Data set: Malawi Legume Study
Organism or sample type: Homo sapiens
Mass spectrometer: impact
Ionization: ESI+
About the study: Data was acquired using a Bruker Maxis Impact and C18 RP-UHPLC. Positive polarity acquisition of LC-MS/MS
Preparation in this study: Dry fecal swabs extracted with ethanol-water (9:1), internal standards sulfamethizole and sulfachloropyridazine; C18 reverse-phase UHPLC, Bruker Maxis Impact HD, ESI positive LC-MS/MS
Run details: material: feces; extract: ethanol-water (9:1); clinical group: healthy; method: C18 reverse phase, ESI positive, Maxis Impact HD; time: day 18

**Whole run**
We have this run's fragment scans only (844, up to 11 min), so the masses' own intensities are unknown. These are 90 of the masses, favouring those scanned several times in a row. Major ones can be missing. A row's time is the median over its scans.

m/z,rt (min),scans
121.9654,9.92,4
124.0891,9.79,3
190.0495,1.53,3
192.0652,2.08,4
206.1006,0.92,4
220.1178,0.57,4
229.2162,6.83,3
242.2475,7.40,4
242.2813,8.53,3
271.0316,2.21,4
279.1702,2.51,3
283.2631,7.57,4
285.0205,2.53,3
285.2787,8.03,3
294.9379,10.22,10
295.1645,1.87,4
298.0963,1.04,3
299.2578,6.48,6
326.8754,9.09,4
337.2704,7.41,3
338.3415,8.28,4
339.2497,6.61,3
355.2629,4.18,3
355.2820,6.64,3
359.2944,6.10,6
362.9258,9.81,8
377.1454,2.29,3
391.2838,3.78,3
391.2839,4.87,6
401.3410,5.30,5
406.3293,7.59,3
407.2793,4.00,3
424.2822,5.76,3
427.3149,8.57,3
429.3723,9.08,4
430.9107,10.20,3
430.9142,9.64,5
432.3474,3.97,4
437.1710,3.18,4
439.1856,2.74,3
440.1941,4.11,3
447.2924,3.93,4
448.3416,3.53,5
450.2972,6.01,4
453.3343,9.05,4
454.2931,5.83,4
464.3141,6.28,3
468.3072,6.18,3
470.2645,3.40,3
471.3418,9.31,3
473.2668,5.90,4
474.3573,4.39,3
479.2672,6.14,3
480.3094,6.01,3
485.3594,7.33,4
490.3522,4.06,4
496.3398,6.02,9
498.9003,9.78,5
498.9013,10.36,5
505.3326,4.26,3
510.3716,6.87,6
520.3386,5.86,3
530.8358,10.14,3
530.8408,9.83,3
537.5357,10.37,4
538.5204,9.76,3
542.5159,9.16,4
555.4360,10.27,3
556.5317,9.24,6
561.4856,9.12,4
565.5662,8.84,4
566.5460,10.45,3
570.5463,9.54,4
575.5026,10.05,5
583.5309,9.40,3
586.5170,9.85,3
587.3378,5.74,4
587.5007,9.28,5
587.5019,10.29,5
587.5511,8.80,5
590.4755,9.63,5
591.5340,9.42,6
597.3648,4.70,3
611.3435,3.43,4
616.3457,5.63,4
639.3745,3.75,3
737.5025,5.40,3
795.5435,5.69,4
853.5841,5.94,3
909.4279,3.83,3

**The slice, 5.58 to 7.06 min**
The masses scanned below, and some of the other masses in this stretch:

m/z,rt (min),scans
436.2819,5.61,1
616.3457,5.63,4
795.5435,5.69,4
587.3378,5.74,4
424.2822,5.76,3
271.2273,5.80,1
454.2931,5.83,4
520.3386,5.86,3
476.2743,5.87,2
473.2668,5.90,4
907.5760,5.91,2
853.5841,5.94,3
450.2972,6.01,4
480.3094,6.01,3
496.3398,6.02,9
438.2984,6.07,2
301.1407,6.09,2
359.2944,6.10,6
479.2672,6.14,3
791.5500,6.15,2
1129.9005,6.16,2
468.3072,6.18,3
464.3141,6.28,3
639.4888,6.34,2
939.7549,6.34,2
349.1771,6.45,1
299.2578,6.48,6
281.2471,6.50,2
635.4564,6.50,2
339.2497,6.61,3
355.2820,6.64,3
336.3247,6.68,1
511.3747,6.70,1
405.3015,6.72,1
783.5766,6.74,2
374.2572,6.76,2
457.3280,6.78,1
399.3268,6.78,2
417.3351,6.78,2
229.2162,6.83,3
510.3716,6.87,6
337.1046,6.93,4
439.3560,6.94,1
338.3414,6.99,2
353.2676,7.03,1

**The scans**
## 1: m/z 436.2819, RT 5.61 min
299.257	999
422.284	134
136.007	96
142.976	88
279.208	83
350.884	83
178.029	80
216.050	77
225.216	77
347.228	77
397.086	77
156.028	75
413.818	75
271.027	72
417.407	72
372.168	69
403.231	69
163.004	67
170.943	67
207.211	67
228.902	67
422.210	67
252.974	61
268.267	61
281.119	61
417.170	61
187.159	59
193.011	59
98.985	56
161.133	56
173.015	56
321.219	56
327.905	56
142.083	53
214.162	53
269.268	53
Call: Ion formula probably C21H43NO6P+. This scan alone may not settle the call. (p = 0.74).
Peaks:
  m/z 98.985 H4O4P+
  m/z 161.133 C12H17+
  m/z 207.211 C15H27+
  m/z 279.208 C14H32O3P+ (loss of C7H11NO3)
  m/z 299.257 C18H35O3+ (loss of C3H8NO3P)
  m/z 321.219 C16H34O4P+ (loss of C5H9NO2)

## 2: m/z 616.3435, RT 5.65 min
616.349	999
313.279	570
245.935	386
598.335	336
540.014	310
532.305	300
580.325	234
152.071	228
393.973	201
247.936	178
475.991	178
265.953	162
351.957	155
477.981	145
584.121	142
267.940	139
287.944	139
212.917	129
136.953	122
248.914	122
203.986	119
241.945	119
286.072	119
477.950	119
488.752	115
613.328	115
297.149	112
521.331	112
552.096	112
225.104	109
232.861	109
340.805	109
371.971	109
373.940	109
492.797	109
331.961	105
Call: Ion formula probably C27H55NO12P+. This scan alone may not settle the call.

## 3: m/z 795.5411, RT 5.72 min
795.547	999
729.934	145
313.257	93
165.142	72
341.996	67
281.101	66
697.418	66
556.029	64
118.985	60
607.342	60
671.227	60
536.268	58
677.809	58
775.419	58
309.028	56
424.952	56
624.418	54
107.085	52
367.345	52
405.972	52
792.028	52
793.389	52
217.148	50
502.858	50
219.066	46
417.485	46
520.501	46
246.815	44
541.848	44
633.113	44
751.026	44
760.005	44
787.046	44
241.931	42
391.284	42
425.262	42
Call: Ion formula probably C39H80NaO14+. Another ion of the same compound would help confirm this.

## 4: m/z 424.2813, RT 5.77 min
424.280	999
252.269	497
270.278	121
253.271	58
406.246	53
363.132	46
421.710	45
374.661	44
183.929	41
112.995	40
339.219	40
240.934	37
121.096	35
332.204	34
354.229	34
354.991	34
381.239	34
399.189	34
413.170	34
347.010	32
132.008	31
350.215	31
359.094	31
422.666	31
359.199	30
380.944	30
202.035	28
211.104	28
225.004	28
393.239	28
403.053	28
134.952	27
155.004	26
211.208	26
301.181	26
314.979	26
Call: Ion formula probably C20H43NO6P+. This scan alone may not settle the call. (p = 0.82).
Peaks:
  m/z 252.269 C17H34N+ (loss of C3H9O6P)
  m/z 270.278 C17H36NO+ (loss of C3H7O5P)
  m/z 381.239 C18H38O6P+ (loss of C2H5N)
  m/z 393.239 C19H38O6P+ (loss of CH5N)
  m/z 424.280 precursor

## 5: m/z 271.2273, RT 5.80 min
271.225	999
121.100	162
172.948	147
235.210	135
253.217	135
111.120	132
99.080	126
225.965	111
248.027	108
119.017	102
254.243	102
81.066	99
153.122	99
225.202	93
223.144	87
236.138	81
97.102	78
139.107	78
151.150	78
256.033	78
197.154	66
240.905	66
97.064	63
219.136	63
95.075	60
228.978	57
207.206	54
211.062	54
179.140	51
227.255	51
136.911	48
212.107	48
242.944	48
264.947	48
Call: Ion formula probably C16H31O3+.

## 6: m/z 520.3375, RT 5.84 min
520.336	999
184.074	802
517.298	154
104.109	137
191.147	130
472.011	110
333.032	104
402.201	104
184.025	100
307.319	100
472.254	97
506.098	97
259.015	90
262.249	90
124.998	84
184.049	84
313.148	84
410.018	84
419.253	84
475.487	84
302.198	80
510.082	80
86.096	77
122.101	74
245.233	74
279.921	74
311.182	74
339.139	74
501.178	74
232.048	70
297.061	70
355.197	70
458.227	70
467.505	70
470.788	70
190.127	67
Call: Composition C26H51NO7P+; not identified further. This scan alone may not settle the call.

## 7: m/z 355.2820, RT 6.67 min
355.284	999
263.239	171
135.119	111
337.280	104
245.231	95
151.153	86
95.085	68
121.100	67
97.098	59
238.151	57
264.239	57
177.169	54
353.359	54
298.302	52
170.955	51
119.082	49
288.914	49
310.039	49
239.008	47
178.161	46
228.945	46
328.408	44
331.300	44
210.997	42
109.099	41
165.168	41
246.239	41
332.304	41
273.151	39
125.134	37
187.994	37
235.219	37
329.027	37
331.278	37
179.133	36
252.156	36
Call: Composition C21H39O4+; not identified further. This scan alone may not settle the call.

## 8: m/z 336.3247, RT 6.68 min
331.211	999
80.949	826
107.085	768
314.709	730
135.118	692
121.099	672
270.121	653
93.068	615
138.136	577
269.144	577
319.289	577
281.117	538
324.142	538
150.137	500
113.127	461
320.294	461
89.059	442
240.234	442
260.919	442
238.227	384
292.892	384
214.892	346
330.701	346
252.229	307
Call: Ion formula probably C22H42NO+. This scan alone may not settle the call. Much of the strong signal is not assigned to this ion.

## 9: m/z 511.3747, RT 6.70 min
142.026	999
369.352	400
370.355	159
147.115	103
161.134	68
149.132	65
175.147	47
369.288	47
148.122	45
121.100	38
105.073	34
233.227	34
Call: [M+H]+ of C29H52NO4P; probably CC(C)CCCC(C)C1CCC2C3CC=C4CC(OP(=O)(O)OCCN)CCC4(C)C3CCC12C or a near isomer. (p = 0.71) Likely class: Steroids and steroid derivatives. What was isolated is the M+1 isotope of that ion.

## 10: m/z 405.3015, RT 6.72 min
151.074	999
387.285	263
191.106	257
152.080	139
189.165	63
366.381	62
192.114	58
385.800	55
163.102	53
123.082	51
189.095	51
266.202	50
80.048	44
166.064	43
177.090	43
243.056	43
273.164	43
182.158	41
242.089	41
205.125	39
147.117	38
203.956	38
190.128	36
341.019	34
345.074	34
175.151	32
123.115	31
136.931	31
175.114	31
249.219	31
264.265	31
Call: Ion formula probably C25H41O4+. This scan alone may not settle the call.

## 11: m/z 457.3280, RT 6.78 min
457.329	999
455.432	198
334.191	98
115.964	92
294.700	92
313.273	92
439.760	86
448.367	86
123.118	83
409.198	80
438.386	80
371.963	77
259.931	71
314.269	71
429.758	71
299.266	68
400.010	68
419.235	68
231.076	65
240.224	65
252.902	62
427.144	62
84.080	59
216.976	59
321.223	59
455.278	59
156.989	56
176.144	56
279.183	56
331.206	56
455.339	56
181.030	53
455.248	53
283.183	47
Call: By mass alone: 123.118 C9H15+, 84.080 C5H10N+. No confident formula. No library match.

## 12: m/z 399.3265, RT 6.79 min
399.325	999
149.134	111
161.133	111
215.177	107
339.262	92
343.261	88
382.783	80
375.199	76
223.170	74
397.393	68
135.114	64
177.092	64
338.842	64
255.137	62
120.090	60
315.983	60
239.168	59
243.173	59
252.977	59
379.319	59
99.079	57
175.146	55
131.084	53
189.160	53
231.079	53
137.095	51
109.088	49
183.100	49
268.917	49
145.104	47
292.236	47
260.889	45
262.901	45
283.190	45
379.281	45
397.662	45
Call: Ion formula probably C27H43O2+.

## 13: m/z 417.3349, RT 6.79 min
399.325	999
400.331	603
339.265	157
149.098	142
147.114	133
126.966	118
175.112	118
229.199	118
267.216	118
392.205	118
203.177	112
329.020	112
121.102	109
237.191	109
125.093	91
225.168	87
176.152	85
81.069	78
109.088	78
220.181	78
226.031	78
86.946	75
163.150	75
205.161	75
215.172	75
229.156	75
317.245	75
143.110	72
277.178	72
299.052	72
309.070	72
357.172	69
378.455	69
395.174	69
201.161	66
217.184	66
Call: Composition C27H45O3+; not identified further. This scan alone may not settle the call. (p = 0.93).
Peaks:
  m/z 81.069 C6H9+
  m/z 121.102 C9H13+
  m/z 163.150 C12H19+
  m/z 175.112 C12H15O+
  m/z 277.178 C17H25O3+ (loss of C10H20)
  m/z 317.245 C21H33O2+ (loss of C6H12O)
  m/z 399.325 C27H43O2+ (loss of H2O)
Candidates for C27H44O3 [M+H]+, with the chance of each:
  Tacalcitol, C=C1C(=CC=C2CCCC3(C)C2CCC3C(C)CCC(O)C(C)C)CC(O)CC1O: 0.08
  3-hydroxy-5-cholestenoic acid, CC(CCCC(C)C1CCC2C3CC=C4CC(O)CCC4(C)C3CCC12C)C(=O)O: 0.06
  none of these: 0.86

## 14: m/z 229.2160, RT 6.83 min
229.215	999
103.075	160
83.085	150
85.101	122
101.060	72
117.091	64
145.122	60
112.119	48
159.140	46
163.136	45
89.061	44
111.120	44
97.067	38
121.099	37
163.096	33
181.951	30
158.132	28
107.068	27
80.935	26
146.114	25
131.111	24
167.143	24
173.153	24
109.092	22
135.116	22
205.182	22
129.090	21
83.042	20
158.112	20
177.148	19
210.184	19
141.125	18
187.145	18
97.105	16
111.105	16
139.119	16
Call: C14H29O2+; most likely C14H28O2 as [M+H]+. No structure assigned. (p = 0.79). Likely class: Fatty Acyls.
Peaks:
  m/z 83.085 C6H11+ (loss of C8H18O2)
  m/z 85.101 C6H13+ (loss of C8H16O2)
  m/z 101.060 C5H9O2+ (loss of C9H20)
  m/z 103.075 C5H11O2+ (loss of C9H18)
  m/z 117.091 C6H13O2+ (loss of C8H16)
  m/z 129.090 C7H13O2+ (loss of C7H16)
  m/z 145.122 C8H17O2+ (loss of C6H12)
  m/z 167.143 C11H19O+
  m/z 173.153 C10H21O2+ (loss of C4H8)
  m/z 229.215 precursor
Candidates for C14H28O2 [M+H]+, with the chance of each:
  Methyl tridecanoate, CCCCCCCCCCCCC(=O)OC: 0.21
  Ethyl dodecanoate, CCCCCCCCCCCC(=O)OCC: 0.12
  Dodecyl acetate, CCCCCCCCCCCCOC(C)=O: 0.04
  none of these: 0.63

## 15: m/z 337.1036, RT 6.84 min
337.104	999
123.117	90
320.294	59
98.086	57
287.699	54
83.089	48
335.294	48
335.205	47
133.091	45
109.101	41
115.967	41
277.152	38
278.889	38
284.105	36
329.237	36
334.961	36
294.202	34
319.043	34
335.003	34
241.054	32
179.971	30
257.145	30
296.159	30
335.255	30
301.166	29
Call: Ion formula probably C18H18NaO5+. This scan alone may not settle the call.

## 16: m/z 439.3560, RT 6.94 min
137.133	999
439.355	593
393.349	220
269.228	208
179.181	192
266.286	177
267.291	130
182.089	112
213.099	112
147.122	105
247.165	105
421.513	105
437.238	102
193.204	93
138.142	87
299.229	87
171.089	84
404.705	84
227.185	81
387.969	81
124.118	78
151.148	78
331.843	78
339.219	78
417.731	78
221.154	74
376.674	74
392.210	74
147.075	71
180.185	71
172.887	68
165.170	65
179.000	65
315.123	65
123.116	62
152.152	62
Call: Ion formula probably C30H47O2+. (p = 0.61).
Peaks:
  m/z 123.116 C9H15+
  m/z 137.133 C10H17+
  m/z 151.148 C11H19+
  m/z 179.181 C13H23+
  m/z 221.154 C14H21O2+
  m/z 269.228 C20H29+ (loss of C10H18O2)
  m/z 393.349 C29H45+ (loss of CH2O2)
  m/z 439.355 precursor

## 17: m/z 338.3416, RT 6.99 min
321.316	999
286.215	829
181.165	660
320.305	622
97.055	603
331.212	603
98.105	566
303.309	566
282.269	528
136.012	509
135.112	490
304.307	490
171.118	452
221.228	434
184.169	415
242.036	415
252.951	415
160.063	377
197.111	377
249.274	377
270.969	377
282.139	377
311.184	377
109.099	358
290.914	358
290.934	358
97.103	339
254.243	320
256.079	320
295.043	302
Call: Ion formula probably C22H44NO+.

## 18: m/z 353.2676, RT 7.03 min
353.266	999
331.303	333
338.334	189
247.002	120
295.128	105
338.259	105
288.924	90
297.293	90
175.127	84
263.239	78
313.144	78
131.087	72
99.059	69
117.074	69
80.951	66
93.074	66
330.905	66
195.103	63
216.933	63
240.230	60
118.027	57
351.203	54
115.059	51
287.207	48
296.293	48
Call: Ion formula probably C21H37O4+. This scan alone may not settle the call.

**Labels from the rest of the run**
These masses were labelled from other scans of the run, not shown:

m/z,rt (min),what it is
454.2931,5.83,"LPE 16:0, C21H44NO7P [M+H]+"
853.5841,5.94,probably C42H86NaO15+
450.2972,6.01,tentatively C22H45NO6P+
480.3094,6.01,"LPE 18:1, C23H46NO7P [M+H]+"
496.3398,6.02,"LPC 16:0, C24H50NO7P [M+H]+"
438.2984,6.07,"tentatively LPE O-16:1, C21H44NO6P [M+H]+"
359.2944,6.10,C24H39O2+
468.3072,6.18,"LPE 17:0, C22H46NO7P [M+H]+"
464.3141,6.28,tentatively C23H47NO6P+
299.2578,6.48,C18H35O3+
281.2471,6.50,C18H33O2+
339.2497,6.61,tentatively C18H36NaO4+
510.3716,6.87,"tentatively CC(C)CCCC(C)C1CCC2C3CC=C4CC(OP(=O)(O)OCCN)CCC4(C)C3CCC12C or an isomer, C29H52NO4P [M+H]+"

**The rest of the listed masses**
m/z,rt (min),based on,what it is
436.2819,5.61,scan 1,tentatively C21H43NO6P+
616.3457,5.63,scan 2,tentatively C27H55NO12P+
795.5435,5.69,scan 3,tentatively C39H80NaO14+
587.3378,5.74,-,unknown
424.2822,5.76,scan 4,tentatively C20H43NO6P+
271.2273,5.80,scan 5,tentatively C16H31O3+
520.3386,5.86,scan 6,probably C26H51NO7P+
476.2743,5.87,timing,probably [M+Na]+ of the molecule that gives 454.2931 (LPE 16:0)
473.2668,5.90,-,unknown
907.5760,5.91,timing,probably [2M+H]+ of the molecule that gives 454.2931 (LPE 16:0)
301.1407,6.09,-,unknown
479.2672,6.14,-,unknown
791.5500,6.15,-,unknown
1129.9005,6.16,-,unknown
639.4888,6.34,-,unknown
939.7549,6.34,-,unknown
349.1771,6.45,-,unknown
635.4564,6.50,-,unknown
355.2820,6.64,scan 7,probably C21H39O4+
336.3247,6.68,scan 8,tentatively C22H42NO+ (the spectrum may be mixed)
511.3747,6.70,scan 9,perhaps an isotope peak of C29H53NO4P+
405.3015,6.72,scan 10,tentatively C25H41O4+
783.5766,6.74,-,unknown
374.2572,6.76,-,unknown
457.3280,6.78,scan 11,unknown
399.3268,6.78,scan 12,tentatively C27H43O2+
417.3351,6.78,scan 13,probably C27H45O3+
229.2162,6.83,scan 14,probably C14H28O2 [M+H]+
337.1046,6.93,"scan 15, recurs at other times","tentatively C18H18NaO5+ (perhaps background, or a peak's tail)"
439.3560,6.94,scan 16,tentatively C30H47O2+
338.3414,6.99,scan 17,tentatively C22H44NO+
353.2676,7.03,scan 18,tentatively C21H37O4+

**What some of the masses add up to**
- At 5.83 min, 3 masses probably come from one molecule, LPE 16:0 (C21H44NO7P): 454.2931 [M+H]+, 476.2743 [M+Na]+ and 907.5760 [2M+H]+.